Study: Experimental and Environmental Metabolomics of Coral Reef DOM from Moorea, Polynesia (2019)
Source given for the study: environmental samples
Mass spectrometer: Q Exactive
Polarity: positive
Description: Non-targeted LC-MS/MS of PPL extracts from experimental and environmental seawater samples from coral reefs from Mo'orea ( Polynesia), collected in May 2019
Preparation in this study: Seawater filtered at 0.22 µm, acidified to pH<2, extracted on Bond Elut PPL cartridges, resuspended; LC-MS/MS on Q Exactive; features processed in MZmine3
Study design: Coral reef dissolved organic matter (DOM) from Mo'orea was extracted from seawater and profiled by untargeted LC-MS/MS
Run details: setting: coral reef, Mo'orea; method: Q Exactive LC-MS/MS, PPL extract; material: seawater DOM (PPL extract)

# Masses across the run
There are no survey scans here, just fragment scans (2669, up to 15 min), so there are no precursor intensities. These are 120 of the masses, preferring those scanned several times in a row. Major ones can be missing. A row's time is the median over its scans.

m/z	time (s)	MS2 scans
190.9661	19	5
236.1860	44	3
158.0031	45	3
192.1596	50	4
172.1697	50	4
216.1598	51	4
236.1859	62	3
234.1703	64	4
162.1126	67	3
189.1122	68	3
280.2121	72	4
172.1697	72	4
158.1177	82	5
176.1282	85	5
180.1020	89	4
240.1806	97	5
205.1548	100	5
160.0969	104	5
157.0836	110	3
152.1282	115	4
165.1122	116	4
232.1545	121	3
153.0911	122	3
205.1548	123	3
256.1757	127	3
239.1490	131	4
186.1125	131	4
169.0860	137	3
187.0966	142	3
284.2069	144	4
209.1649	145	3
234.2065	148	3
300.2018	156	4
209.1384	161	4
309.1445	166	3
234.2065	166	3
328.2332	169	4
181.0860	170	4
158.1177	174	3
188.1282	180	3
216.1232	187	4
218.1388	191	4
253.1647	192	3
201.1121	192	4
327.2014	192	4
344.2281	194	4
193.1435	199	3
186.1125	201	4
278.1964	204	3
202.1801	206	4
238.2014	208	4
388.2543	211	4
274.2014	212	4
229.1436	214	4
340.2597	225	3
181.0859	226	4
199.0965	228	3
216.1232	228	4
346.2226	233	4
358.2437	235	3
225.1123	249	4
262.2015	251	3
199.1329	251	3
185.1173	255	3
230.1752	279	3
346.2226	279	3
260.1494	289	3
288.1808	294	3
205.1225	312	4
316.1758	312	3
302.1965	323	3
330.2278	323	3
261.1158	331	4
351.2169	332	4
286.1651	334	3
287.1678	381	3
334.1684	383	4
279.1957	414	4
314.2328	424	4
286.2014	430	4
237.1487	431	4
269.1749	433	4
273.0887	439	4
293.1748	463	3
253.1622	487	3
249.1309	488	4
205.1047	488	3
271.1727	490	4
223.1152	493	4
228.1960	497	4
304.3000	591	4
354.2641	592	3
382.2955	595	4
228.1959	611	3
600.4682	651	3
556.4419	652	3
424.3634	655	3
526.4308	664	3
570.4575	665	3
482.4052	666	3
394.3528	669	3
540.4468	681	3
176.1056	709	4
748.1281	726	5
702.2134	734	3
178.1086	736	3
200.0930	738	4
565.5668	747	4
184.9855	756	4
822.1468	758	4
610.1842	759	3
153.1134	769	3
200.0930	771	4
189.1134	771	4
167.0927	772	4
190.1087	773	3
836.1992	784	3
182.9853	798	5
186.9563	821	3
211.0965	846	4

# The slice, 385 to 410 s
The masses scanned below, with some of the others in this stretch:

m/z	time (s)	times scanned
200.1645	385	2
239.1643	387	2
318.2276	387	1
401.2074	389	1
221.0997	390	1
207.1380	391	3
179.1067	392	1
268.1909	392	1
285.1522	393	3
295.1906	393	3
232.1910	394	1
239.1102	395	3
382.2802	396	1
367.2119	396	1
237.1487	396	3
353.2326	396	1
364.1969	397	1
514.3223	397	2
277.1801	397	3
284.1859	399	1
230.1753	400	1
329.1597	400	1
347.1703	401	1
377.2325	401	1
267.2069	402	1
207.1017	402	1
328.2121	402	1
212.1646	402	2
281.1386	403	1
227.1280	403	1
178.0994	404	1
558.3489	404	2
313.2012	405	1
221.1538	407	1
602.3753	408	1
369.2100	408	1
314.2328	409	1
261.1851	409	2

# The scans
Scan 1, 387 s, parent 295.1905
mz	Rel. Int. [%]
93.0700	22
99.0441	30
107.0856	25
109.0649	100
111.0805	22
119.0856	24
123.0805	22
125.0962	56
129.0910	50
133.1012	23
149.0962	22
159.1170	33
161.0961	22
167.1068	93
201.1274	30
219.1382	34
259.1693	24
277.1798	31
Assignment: Ion C17H27O4+, likely [M+H]+ of C17H26O4; structure open. Estimated probability 0.84.
Peak formulas, by exact mass:
- 277.1798 C17H25O3+ (H2O lost)
- 259.1693 C17H23O2+ (2 H2O lost)
- 219.1382 C14H19O2+ (C3H8O2 lost)
- 201.1274 C14H17O+
- 167.1068 C10H15O2+
- 161.0961 C11H13O+
- 159.1170 C12H15+
- 149.0962 C10H13O+
- 129.0910 C7H13O2+
- 125.0962 C8H13O+
- 119.0856 C9H11+
- 111.0805 C7H11O+
- 109.0649 C7H9O+
- 107.0856 C8H11+
- 99.0441 C5H7O2+
- 93.0700 C7H9+

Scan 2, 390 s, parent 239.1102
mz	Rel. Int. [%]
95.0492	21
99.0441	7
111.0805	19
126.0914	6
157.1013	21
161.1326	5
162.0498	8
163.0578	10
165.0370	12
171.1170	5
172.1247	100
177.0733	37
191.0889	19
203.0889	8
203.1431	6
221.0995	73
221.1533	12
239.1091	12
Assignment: Ion formula C13H19O2S+; adduct and structure open. Estimated probability 0.97.
Peak formulas, by exact mass:
- 239.1091 C13H19O2S+ precursor
- 221.0995 C13H17OS+ (H2O lost)
- 203.0889 C13H15S+ (2 H2O lost)
- 191.0889 C12H15S+ (CH4O2 lost)
- 177.0733 C11H13S+ (C2H6O2 lost)
- 172.1247 C13H16+•
- 171.1170 C13H15+
- 165.0370 C9H9OS+ (C4H10O lost)
- 163.0578 C10H11S+ (C3H8O2 lost)
- 161.1326 C12H17+ (CH2O2S lost)
- 157.1013 C12H13+
- 111.0805 C7H11O+
- 99.0441 C5H7O2+
- 95.0492 C6H7O+

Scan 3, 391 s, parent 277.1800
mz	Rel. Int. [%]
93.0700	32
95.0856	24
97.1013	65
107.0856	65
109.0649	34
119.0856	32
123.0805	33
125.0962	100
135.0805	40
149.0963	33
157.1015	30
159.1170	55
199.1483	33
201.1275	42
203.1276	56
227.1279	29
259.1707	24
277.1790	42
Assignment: Ion formula C17H25O3+; adduct and structure open. Estimated probability 1.00.
Peak formulas, by exact mass:
- 277.1790 C17H25O3+ precursor
- 201.1275 C14H17O+ (C3H8O2 lost)
- 199.1483 C15H19+ (C2H6O3 lost)
- 159.1170 C12H15+
- 157.1015 C12H13+
- 149.0963 C10H13O+
- 135.0805 C9H11O+
- 125.0962 C8H13O+
- 119.0856 C9H11+
- 109.0649 C7H9O+
- 107.0856 C8H11+
- 97.1013 C7H13+
- 95.0856 C7H11+
- 93.0700 C7H9+

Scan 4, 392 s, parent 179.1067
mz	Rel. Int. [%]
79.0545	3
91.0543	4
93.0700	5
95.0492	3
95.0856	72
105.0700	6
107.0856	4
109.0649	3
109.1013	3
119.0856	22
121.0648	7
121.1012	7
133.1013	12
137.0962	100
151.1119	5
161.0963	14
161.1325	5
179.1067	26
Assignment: Ion formula C11H15O2+; adduct and structure open. Estimated probability 1.00. Class: Organooxygen compounds.
Peak formulas, by exact mass:
- 179.1067 C11H15O2+ precursor
- 161.0963 C11H13O+ (H2O lost)
- 151.1119 C10H15O+ (CO lost)
- 137.0962 C9H13O+ (C2H2O lost)
- 121.0648 C8H9O+ (C3H6O lost)
- 119.0856 C9H11+ (C2H4O2 lost)
- 107.0856 C8H11+ (C3H4O2 lost)
- 105.0700 C8H9+ (C3H6O2 lost)
- 95.0856 C7H11+ (C4H4O2 lost)
- 93.0700 C7H9+ (C4H6O2 lost)

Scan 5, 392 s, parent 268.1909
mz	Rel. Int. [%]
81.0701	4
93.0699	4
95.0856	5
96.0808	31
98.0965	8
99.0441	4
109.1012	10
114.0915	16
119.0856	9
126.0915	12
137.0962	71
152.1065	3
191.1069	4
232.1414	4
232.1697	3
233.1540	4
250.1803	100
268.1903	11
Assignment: Ion formula C15H26NO3+; adduct and structure open. Estimated probability 1.00.
Peak formulas, by exact mass:
- 268.1903 C15H26NO3+ precursor
- 250.1803 C15H24NO2+ (H2O lost)
- 137.0962 C9H13O+
- 126.0915 C7H12NO+
- 119.0856 C9H11+
- 114.0915 C6H12NO+
- 109.1012 C8H13+
- 98.0965 C6H12N+
- 96.0808 C6H10N+
- 95.0856 C7H11+
- 93.0699 C7H9+
Ranked candidates for C15H25NO3 [M+H]+:
- 2-[1-[(2-oxoazepan-1-yl)methyl]cyclohexyl]acetic acid, O=C(O)CC1(CN2CCCCCC2=O)CCCCC1: 14%
- not listed: 86%

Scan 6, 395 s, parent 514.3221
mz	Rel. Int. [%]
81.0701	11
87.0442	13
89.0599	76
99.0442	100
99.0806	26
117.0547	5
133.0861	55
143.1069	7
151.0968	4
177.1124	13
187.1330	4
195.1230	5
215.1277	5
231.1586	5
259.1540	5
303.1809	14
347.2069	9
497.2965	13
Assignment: Ion C23H48NO11+, likely [M+NH4]+ of C23H44O11; structure open. Estimated probability 0.96.
Peak formulas, by exact mass:
- 497.2965 C23H45O11+ (NH3 lost)
- 259.1540 C13H23O5+
- 231.1586 C12H23O4+
- 215.1277 C11H19O4+
- 195.1230 C8H19O5+
- 187.1330 C10H19O3+
- 177.1124 C8H17O4+
- 143.1069 C8H15O2+
- 117.0547 C5H9O3+
- 99.0806 C6H11O+
- 99.0442 C5H7O2+
- 89.0599 C4H9O2+
- 87.0442 C4H7O2+
- 81.0701 C6H9+

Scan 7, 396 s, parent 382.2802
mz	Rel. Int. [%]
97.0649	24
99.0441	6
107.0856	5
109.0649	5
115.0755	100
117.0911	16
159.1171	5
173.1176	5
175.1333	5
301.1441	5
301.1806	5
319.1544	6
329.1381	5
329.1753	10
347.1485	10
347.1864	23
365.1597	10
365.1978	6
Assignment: Ion C18H40NO7+, likely [M+NH4]+ of C18H36O7; structure open. Estimated probability 0.94.
Peak formulas, by exact mass:
- 175.1333 C9H19O3+
- 173.1176 C9H17O3+
- 159.1171 C12H15+
- 117.0911 C6H13O2+
- 115.0755 C6H11O2+
- 109.0649 C7H9O+
- 107.0856 C8H11+
- 99.0441 C5H7O2+
- 97.0649 C6H9O+

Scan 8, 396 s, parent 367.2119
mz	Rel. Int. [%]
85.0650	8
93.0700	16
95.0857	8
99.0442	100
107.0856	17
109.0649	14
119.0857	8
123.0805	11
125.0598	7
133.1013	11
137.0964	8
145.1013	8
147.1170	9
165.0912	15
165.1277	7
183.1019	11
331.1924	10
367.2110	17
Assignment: Ion formula probably C20H31O6+. Estimated probability 0.67.
Peak formulas, by exact mass:
- 367.2110 C20H31O6+ precursor
- 183.1019 C10H15O3+
- 165.1277 C11H17O+
- 165.0912 C10H13O2+
- 147.1170 C11H15+
- 145.1013 C11H13+
- 137.0964 C9H13O+
- 125.0598 C7H9O2+
- 119.0857 C9H11+
- 109.0649 C7H9O+
- 107.0856 C8H11+
- 99.0442 C5H7O2+
- 95.0857 C7H11+
- 93.0700 C7H9+
- 85.0650 C5H9O+

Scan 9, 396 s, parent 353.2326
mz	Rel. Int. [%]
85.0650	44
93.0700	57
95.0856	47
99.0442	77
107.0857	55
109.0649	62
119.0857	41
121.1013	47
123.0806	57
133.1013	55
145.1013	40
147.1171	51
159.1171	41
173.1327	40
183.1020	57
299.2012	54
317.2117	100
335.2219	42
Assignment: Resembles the [M+H-H2O]+ spectrum of FA 18:2;O3 (m/z 311.2217); the precursor differs by +C2H2O. That gives C20H33O5+. The formula is firmer than the structure.
Peak formulas, by exact mass:
- 335.2219 C20H31O4+ (H2O lost)
- 317.2117 C20H29O3+ (2 H2O lost)
- 299.2012 C20H27O2+ (3 H2O lost)
- 173.1327 C13H17+
- 159.1171 C12H15+
- 147.1171 C11H15+
- 145.1013 C11H13+
- 119.0857 C9H11+
- 109.0649 C7H9O+
- 107.0857 C8H11+
- 95.0856 C7H11+
- 93.0700 C7H9+

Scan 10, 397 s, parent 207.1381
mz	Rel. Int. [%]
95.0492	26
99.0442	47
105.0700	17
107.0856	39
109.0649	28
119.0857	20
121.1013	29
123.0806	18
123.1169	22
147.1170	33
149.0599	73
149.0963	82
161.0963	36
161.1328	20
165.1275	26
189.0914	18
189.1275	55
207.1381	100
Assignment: Ion formula C13H19O2+; adduct and structure open. Estimated probability 1.00.
Peak formulas, by exact mass:
- 207.1381 C13H19O2+ precursor
- 189.1275 C13H17O+ (H2O lost)
- 165.1275 C11H17O+ (C2H2O lost)
- 161.1328 C12H17+ (CH2O2 lost)
- 161.0963 C11H13O+ (C2H6O lost)
- 149.0963 C10H13O+ (C3H6O lost)
- 149.0599 C9H9O2+ (C4H10 lost)
- 147.1170 C11H15+ (C2H4O2 lost)
- 123.1169 C9H15+ (C4H4O2 lost)
- 119.0857 C9H11+ (C4H8O2 lost)
- 109.0649 C7H9O+ (C6H10O lost)
- 107.0856 C8H11+
- 105.0700 C8H9+
- 99.0442 C5H7O2+
- 95.0492 C6H7O+

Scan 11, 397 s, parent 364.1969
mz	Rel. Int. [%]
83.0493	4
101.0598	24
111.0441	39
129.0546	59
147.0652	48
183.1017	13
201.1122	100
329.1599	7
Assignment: Tentatively 6-[4-(5-carboxypentanoyloxy)butoxy]-6-oxohexanoic acid, O=C(O)CCCCC(=O)OCCCCOC(=O)CCCCC(=O)O or a related isomer (C16H26O8, [M+NH4]+). Estimated probability 0.51. Class: Carboxylic acids and derivatives.
Peak formulas, by exact mass:
- 329.1599 C16H25O7+ (H2O + NH3 lost)
- 201.1122 C10H17O4+
- 183.1017 C10H15O3+
- 147.0652 C6H11O4+
- 129.0546 C6H9O3+
- 111.0441 C6H7O2+
- 101.0598 C5H9O2+
- 83.0493 C5H7O+
Ranked candidates for C16H26O8 [M+NH4]+:
- 6-[4-(5-carboxypentanoyloxy)butoxy]-6-oxohexanoic acid, O=C(O)CCCCC(=O)OCCCCOC(=O)CCCCC(=O)O: 41%
- 6-[3-(5-carboxypentanoyloxy)butoxy]-6-oxohexanoic acid, CC(CCOC(=O)CCCCC(=O)O)OC(=O)CCCCC(=O)O: 15%
- not listed: 44%

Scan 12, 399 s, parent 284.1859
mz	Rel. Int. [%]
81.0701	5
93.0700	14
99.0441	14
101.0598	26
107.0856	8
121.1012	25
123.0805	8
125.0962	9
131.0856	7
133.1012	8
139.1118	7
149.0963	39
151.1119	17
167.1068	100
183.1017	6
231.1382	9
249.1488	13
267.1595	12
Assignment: Ion formula C15H26NO4+; adduct and structure open. Estimated probability 1.00.
Peak formulas, by exact mass:
- 267.1595 C15H23O4+ (NH3 lost)
- 249.1488 C15H21O3+ (H2O + NH3 lost)
- 231.1382 C15H19O2+ (2 H2O + NH3 lost)
- 183.1017 C10H15O3+
- 167.1068 C10H15O2+
- 151.1119 C10H15O+
- 149.0963 C10H13O+
- 139.1118 C9H15O+
- 131.0856 C10H11+
- 125.0962 C8H13O+
- 107.0856 C8H11+
- 101.0598 C5H9O2+
- 99.0441 C5H7O2+
- 93.0700 C7H9+
- 81.0701 C6H9+

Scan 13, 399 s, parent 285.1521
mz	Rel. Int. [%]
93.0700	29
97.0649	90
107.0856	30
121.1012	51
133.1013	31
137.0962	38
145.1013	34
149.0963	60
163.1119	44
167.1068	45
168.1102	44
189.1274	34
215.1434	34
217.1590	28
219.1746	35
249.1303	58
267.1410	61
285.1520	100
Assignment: Ion formula probably C15H25O3S+. Estimated probability 0.72.
Peak formulas, by exact mass:
- 285.1520 C15H25O3S+ precursor
- 267.1410 C15H23O2S+ (H2O lost)
- 249.1303 C15H21OS+ (2 H2O lost)
- 219.1746 C15H23O+ (H2O2S lost)
- 217.1590 C15H21O+
- 215.1434 C15H19O+
- 189.1274 C13H17O+
- 167.1068 C10H15O2+
- 163.1119 C11H15O+
- 149.0963 C10H13O+
- 145.1013 C11H13+
- 137.0962 C9H13O+
- 107.0856 C8H11+
- 97.0649 C6H9O+
- 93.0700 C7H9+

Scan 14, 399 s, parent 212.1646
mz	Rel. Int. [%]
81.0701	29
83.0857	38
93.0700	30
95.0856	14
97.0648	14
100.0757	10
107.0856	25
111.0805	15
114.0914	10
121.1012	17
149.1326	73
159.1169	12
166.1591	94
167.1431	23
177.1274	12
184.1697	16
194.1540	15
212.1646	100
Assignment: Ion formula C12H22NO2+; adduct and structure open. Estimated probability 1.00.
Peak formulas, by exact mass:
- 212.1646 C12H22NO2+ precursor
- 194.1540 C12H20NO+ (H2O lost)
- 184.1697 C11H22NO+ (CO lost)
- 177.1274 C12H17O+ (H2O + NH3 lost)
- 167.1431 C11H19O+ (CH3NO lost)
- 166.1591 C11H20N+ (CH2O2 lost)
- 159.1169 C12H15+ (2 H2O + NH3 lost)
- 149.1326 C11H17+ (CH5NO2 lost)
- 114.0914 C6H12NO+ (C6H10O lost)
- 111.0805 C7H11O+
- 107.0856 C8H11+
- 100.0757 C5H10NO+
- 97.0648 C6H9O+
- 95.0856 C7H11+
- 93.0700 C7H9+
- 83.0857 C6H11+
- 81.0701 C6H9+

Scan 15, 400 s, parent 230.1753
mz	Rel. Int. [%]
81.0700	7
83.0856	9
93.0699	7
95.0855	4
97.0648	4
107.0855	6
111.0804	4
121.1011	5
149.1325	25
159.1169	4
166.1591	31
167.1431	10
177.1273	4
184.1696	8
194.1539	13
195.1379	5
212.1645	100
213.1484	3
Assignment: Ion C12H24NO3+, likely [M+H]+ of C12H23NO3; structure open. Estimated probability 0.98. Class: Fatty Acyls.
Peak formulas, by exact mass:
- 212.1645 C12H22NO2+ (H2O lost)
- 195.1379 C12H19O2+ (H2O + NH3 lost)
- 194.1539 C12H20NO+ (2 H2O lost)
- 184.1696 C11H22NO+ (CH2O2 lost)
- 167.1431 C11H19O+ (CH5NO2 lost)
- 166.1591 C11H20N+ (CH2O2 + H2O lost)
- 159.1169 C12H15+
- 149.1325 C11H17+
- 107.0855 C8H11+
- 93.0699 C7H9+
- 83.0856 C6H11+
- 81.0700 C6H9+
Ranked candidates for C12H23NO3 [M+H]+:
- 12-amino-12-oxododecanoic acid, NC(=O)CCCCCCCCCCC(=O)O (in silico): 21%
- not listed: 79%

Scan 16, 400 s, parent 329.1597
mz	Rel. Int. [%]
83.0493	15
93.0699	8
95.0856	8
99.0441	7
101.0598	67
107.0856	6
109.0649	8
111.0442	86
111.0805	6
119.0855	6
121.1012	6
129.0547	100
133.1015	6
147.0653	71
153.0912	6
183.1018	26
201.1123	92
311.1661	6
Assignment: Comes out with scan 11, and together they fit one molecule, C16H26O8, as [M+NH4]+ there and [M+H-H2O]+ here. The ion is then C16H25O7+.
Peak formulas, by exact mass:
- 201.1123 C10H17O4+
- 183.1018 C10H15O3+
- 153.0912 C9H13O2+
- 147.0653 C6H11O4+
- 129.0547 C6H9O3+
- 119.0855 C9H11+
- 111.0805 C7H11O+
- 111.0442 C6H7O2+
- 109.0649 C7H9O+
- 107.0856 C8H11+
- 101.0598 C5H9O2+
- 99.0441 C5H7O2+
- 95.0856 C7H11+
- 93.0699 C7H9+
- 83.0493 C5H7O+
Ranked candidates for C16H26O8 [M+H-H2O]+:
- 6-[4-(5-carboxypentanoyloxy)butoxy]-6-oxohexanoic acid, O=C(O)CCCCC(=O)OCCCCOC(=O)CCCCC(=O)O: 16%
- 6-[3-(5-carboxypentanoyloxy)butoxy]-6-oxohexanoic acid, CC(CCOC(=O)CCCCC(=O)O)OC(=O)CCCCC(=O)O: 12%
- CC(COC(=O)CCCCC(=O)O)COC(=O)CCCCC(=O)O: 12%
- not listed: 60%

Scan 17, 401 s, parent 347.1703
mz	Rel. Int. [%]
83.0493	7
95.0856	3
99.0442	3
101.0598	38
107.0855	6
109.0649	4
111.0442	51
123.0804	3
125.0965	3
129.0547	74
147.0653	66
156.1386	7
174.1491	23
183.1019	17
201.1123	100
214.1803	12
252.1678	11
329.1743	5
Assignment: Elutes with scan 11, and the two masses fit one molecule, C16H26O8, as [M+NH4]+ there and [M+H]+ here. The ion is then C16H27O8+.
Peak formulas, by exact mass:
- 201.1123 C10H17O4+
- 183.1019 C10H15O3+
- 147.0653 C6H11O4+
- 129.0547 C6H9O3+
- 111.0442 C6H7O2+
- 107.0855 C8H11+
- 101.0598 C5H9O2+
- 83.0493 C5H7O+
Ranked candidates for C16H26O8 [M+H]+:
- 6-[4-(5-carboxypentanoyloxy)butoxy]-6-oxohexanoic acid, O=C(O)CCCCC(=O)OCCCCOC(=O)CCCCC(=O)O: 22%
- 6-[3-(5-carboxypentanoyloxy)butoxy]-6-oxohexanoic acid, CC(CCOC(=O)CCCCC(=O)O)OC(=O)CCCCC(=O)O: 6%
- not listed: 72%

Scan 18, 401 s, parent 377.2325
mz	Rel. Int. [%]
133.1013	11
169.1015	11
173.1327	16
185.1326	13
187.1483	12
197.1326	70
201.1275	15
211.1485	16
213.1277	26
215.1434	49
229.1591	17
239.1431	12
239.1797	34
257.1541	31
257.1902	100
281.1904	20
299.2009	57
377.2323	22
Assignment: Ion formula C22H33O5+; adduct and structure open. Estimated probability 1.00.
Peak formulas, by exact mass:
- 377.2323 C22H33O5+ precursor
- 299.2009 C20H27O2+ (C2H6O3 lost)
- 281.1904 C20H25O+
- 257.1902 C18H25O+
- 257.1541 C17H21O2+
- 239.1797 C18H23+
- 229.1591 C16H21O+
- 215.1434 C15H19O+
- 213.1277 C15H17O+
- 211.1485 C16H19+
- 201.1275 C14H17O+
- 197.1326 C15H17+
- 187.1483 C14H19+
- 185.1326 C14H17+
- 173.1327 C13H17+
- 169.1015 C13H13+

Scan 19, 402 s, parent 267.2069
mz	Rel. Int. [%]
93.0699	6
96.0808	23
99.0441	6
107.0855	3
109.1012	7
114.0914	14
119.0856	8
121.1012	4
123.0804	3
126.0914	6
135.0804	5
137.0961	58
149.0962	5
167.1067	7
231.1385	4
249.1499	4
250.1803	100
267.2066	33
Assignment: Ion formula C15H27N2O2+; adduct and structure open. Estimated probability 0.97.
Peak formulas, by exact mass:
- 267.2066 C15H27N2O2+ precursor
- 250.1803 C15H24NO2+ (NH3 lost)
- 167.1067 C10H15O2+
- 149.0962 C10H13O+
- 137.0961 C9H13O+
- 135.0804 C9H11O+
- 126.0914 C7H12NO+
- 119.0856 C9H11+
- 114.0914 C6H12NO+
- 109.1012 C8H13+
- 99.0441 C5H7O2+
- 96.0808 C6H10N+
- 93.0699 C7H9+

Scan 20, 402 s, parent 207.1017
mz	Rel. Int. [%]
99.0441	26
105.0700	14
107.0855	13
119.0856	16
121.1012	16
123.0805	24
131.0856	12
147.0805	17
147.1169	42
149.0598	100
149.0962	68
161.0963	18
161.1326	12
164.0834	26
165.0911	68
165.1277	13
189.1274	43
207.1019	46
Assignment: Ion formula C12H15O3+; adduct and structure open. Estimated probability 1.00.
Peak formulas, by exact mass:
- 207.1019 C12H15O3+ precursor
- 165.0911 C10H13O2+ (C2H2O lost)
- 164.0834 C10H12O2+•
- 161.0963 C11H13O+ (CH2O2 lost)
- 149.0962 C10H13O+ (C2H2O2 lost)
- 149.0598 C9H9O2+ (C3H6O lost)
- 147.0805 C10H11O+ (C2H4O2 lost)
- 131.0856 C10H11+ (C2H4O3 lost)
- 119.0856 C9H11+ (C3H4O3 lost)
- 107.0855 C8H11+
- 105.0700 C8H9+
- 99.0441 C5H7O2+

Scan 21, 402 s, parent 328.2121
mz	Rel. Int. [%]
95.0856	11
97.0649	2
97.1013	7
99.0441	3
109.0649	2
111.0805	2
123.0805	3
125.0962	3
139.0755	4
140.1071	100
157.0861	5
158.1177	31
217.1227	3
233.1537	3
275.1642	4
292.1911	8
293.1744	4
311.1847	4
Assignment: Ion formula C17H30NO5+; adduct and structure open. Estimated probability 1.00.
Peak formulas, by exact mass:
- 293.1744 C17H25O4+ (H2O + NH3 lost)
- 292.1911 C17H26NO3+ (2 H2O lost)
- 275.1642 C17H23O3+ (2 H2O + NH3 lost)
- 158.1177 C8H16NO2+
- 157.0861 C8H13O3+
- 140.1071 C8H14NO+
- 97.1013 C7H13+
- 95.0856 C7H11+

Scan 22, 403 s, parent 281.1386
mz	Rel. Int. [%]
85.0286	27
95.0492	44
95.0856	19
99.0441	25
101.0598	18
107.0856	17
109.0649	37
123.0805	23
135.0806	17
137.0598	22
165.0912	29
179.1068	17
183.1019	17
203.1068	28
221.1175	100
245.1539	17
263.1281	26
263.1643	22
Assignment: Ion C15H21O5+, likely [M+H]+ of C15H20O5; structure open. Estimated probability 0.78.
Peak formulas, by exact mass:
- 263.1281 C15H19O4+ (H2O lost)
- 221.1175 C13H17O3+ (C2H4O2 lost)
- 203.1068 C13H15O2+ (C2H6O3 lost)
- 183.1019 C10H15O3+ (C5H6O2 lost)
- 179.1068 C11H15O2+
- 165.0912 C10H13O2+
- 137.0598 C8H9O2+
- 135.0806 C9H11O+
- 109.0649 C7H9O+
- 107.0856 C8H11+
- 101.0598 C5H9O2+
- 99.0441 C5H7O2+
- 95.0856 C7H11+
- 95.0492 C6H7O+
- 85.0286 C4H5O2+

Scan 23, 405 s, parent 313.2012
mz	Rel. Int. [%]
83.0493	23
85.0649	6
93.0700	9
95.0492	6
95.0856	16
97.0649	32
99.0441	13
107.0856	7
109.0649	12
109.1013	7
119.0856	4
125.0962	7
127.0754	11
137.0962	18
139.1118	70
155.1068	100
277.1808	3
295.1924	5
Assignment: Ion formula C17H29O5+; adduct and structure open. Estimated probability 0.99.
Peak formulas, by exact mass:
- 155.1068 C9H15O2+
- 139.1118 C9H15O+
- 137.0962 C9H13O+
- 127.0754 C7H11O2+
- 125.0962 C8H13O+
- 109.1013 C8H13+
- 109.0649 C7H9O+
- 107.0856 C8H11+
- 99.0441 C5H7O2+
- 97.0649 C6H9O+
- 95.0856 C7H11+
- 95.0492 C6H7O+
- 93.0700 C7H9+
- 85.0649 C5H9O+
- 83.0493 C5H7O+

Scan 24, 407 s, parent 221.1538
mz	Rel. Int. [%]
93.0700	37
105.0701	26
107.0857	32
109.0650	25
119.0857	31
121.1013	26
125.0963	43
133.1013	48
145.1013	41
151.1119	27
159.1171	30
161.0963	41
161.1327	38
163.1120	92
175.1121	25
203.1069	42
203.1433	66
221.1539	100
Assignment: Ion formula C14H21O2+; adduct and structure open. Estimated probability 1.00.
Peak formulas, by exact mass:
- 221.1539 C14H21O2+ precursor
- 203.1433 C14H19O+ (H2O lost)
- 175.1121 C12H15O+ (C2H6O lost)
- 163.1120 C11H15O+ (C3H6O lost)
- 161.1327 C12H17+ (C2H4O2 lost)
- 161.0963 C11H13O+ (C3H8O lost)
- 159.1171 C12H15+ (C2H6O2 lost)
- 151.1119 C10H15O+ (C4H6O lost)
- 145.1013 C11H13+ (C3H8O2 lost)
- 125.0963 C8H13O+ (C6H8O lost)
- 119.0857 C9H11+
- 109.0650 C7H9O+
- 107.0857 C8H11+
- 105.0701 C8H9+
- 93.0700 C7H9+

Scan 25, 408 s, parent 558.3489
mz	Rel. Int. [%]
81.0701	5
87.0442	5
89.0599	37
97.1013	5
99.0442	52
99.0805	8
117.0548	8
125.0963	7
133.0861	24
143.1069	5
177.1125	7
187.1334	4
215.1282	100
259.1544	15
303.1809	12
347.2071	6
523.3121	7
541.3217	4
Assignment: Ion C25H52NO12+, likely [M+NH4]+ of C25H48O12; structure open. Estimated probability 0.96.
Peak formulas, by exact mass:
- 541.3217 C25H49O12+ (NH3 lost)
- 523.3121 C25H47O11+ (H2O + NH3 lost)
- 303.1809 C15H27O6+
- 259.1544 C13H23O5+
- 215.1282 C11H19O4+
- 177.1125 C8H17O4+
- 143.1069 C8H15O2+
- 125.0963 C8H13O+
- 117.0548 C5H9O3+
- 99.0805 C6H11O+
- 99.0442 C5H7O2+
- 97.1013 C7H13+
- 89.0599 C4H9O2+
- 87.0442 C4H7O2+
- 81.0701 C6H9+
Ranked candidates for C25H48O12 [M+NH4]+:
- O=C(O)CCCCCCCC(=O)OCCOCCOCCOCCOCCOCCOCCOCCO (in silico): 13%
- O=C(CCCCCCCC(=O)OCCOCCOCCOCCO)OCCOCCOCCOCCO (in silico): 9%
- not listed: 78%

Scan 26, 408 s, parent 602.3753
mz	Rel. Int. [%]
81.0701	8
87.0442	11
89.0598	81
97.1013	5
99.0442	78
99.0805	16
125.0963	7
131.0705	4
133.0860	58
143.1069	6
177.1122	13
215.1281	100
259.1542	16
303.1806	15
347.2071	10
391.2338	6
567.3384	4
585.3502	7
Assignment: Ion C27H56NO13+, likely [M+NH4]+ of C27H52O13; structure open. Estimated probability 0.97.
Peak formulas, by exact mass:
- 585.3502 C27H53O13+ (NH3 lost)
- 567.3384 C27H51O12+ (H2O + NH3 lost)
- 303.1806 C15H27O6+
- 259.1542 C13H23O5+
- 215.1281 C11H19O4+
- 177.1122 C8H17O4+
- 143.1069 C8H15O2+
- 125.0963 C8H13O+
- 99.0805 C6H11O+
- 99.0442 C5H7O2+
- 97.1013 C7H13+
- 89.0598 C4H9O2+
- 87.0442 C4H7O2+
- 81.0701 C6H9+

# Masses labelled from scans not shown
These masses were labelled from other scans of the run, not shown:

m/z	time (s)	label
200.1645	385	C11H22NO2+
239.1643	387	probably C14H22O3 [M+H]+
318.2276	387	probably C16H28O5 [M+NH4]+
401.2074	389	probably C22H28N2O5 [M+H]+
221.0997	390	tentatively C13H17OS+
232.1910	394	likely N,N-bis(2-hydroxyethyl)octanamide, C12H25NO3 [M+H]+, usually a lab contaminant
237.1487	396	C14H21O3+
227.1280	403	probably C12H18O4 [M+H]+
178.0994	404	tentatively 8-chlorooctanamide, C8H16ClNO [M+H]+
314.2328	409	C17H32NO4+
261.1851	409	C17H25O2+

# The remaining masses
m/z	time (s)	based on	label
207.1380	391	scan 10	C13H19O2+
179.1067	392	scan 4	C11H15O2+
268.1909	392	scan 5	C15H26NO3+
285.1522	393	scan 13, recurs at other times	tentatively C15H25O3S+ (perhaps background, or a peak's tail)
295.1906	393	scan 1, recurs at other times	probably C17H26O4 [M+H]+ (perhaps background, or a peak's tail)
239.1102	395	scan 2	C13H19O2S+
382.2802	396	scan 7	probably C18H36O7 [M+NH4]+
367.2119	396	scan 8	tentatively C20H31O6+
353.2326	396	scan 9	C20H33O5+
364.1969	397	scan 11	tentatively 6-[4-(5-carboxypentanoyloxy)butoxy]-6-oxohexanoic acid or an isomer, C16H26O8 [M+NH4]+, usually a lab contaminant
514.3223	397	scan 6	probably C23H44O11 [M+NH4]+, in a PEG-type series, so probably a contaminant
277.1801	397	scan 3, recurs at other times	C17H25O3+ (perhaps background, or a peak's tail)
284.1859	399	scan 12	C15H26NO4+
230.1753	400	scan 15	probably C12H23NO3 [M+H]+
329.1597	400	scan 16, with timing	probably [M+H-H2O]+ of the molecule that gives 364.1969 (C16H26O8), usually a lab contaminant
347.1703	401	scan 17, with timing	probably [M+H]+ of the molecule that gives 364.1969 (C16H26O8), usually a lab contaminant
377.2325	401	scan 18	C22H33O5+
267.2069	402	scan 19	C15H27N2O2+
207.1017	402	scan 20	C12H15O3+
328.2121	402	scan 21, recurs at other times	C17H30NO5+ (perhaps background, or a peak's tail)
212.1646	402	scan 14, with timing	probably [M+H-H2O]+ of the molecule that gives 230.1753 (C12H23NO3)
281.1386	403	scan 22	probably C15H20O5 [M+H]+
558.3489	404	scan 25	probably C25H48O12 [M+NH4]+, in a PEG-type series, so probably a contaminant
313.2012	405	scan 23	C17H29O5+
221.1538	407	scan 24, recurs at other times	C14H21O2+ (perhaps background, or a peak's tail)
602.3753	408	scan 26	probably C27H52O13 [M+NH4]+, in a PEG-type series, so probably a contaminant
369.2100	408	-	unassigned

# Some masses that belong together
- At 397 s, 3 masses probably come from one molecule, tentatively 6-[4-(5-carboxypentanoyloxy)butoxy]-6-oxohexanoic acid or an isomer (C16H26O8), usually a lab contaminant: 364.1969 [M+NH4]+, 347.1703 [M+H]+ and 329.1597 [M+H-H2O]+.
- At 400 s, 2 masses probably come from one molecule, C12H23NO3: 230.1753 [M+H]+ and 212.1646 [M+H-H2O]+.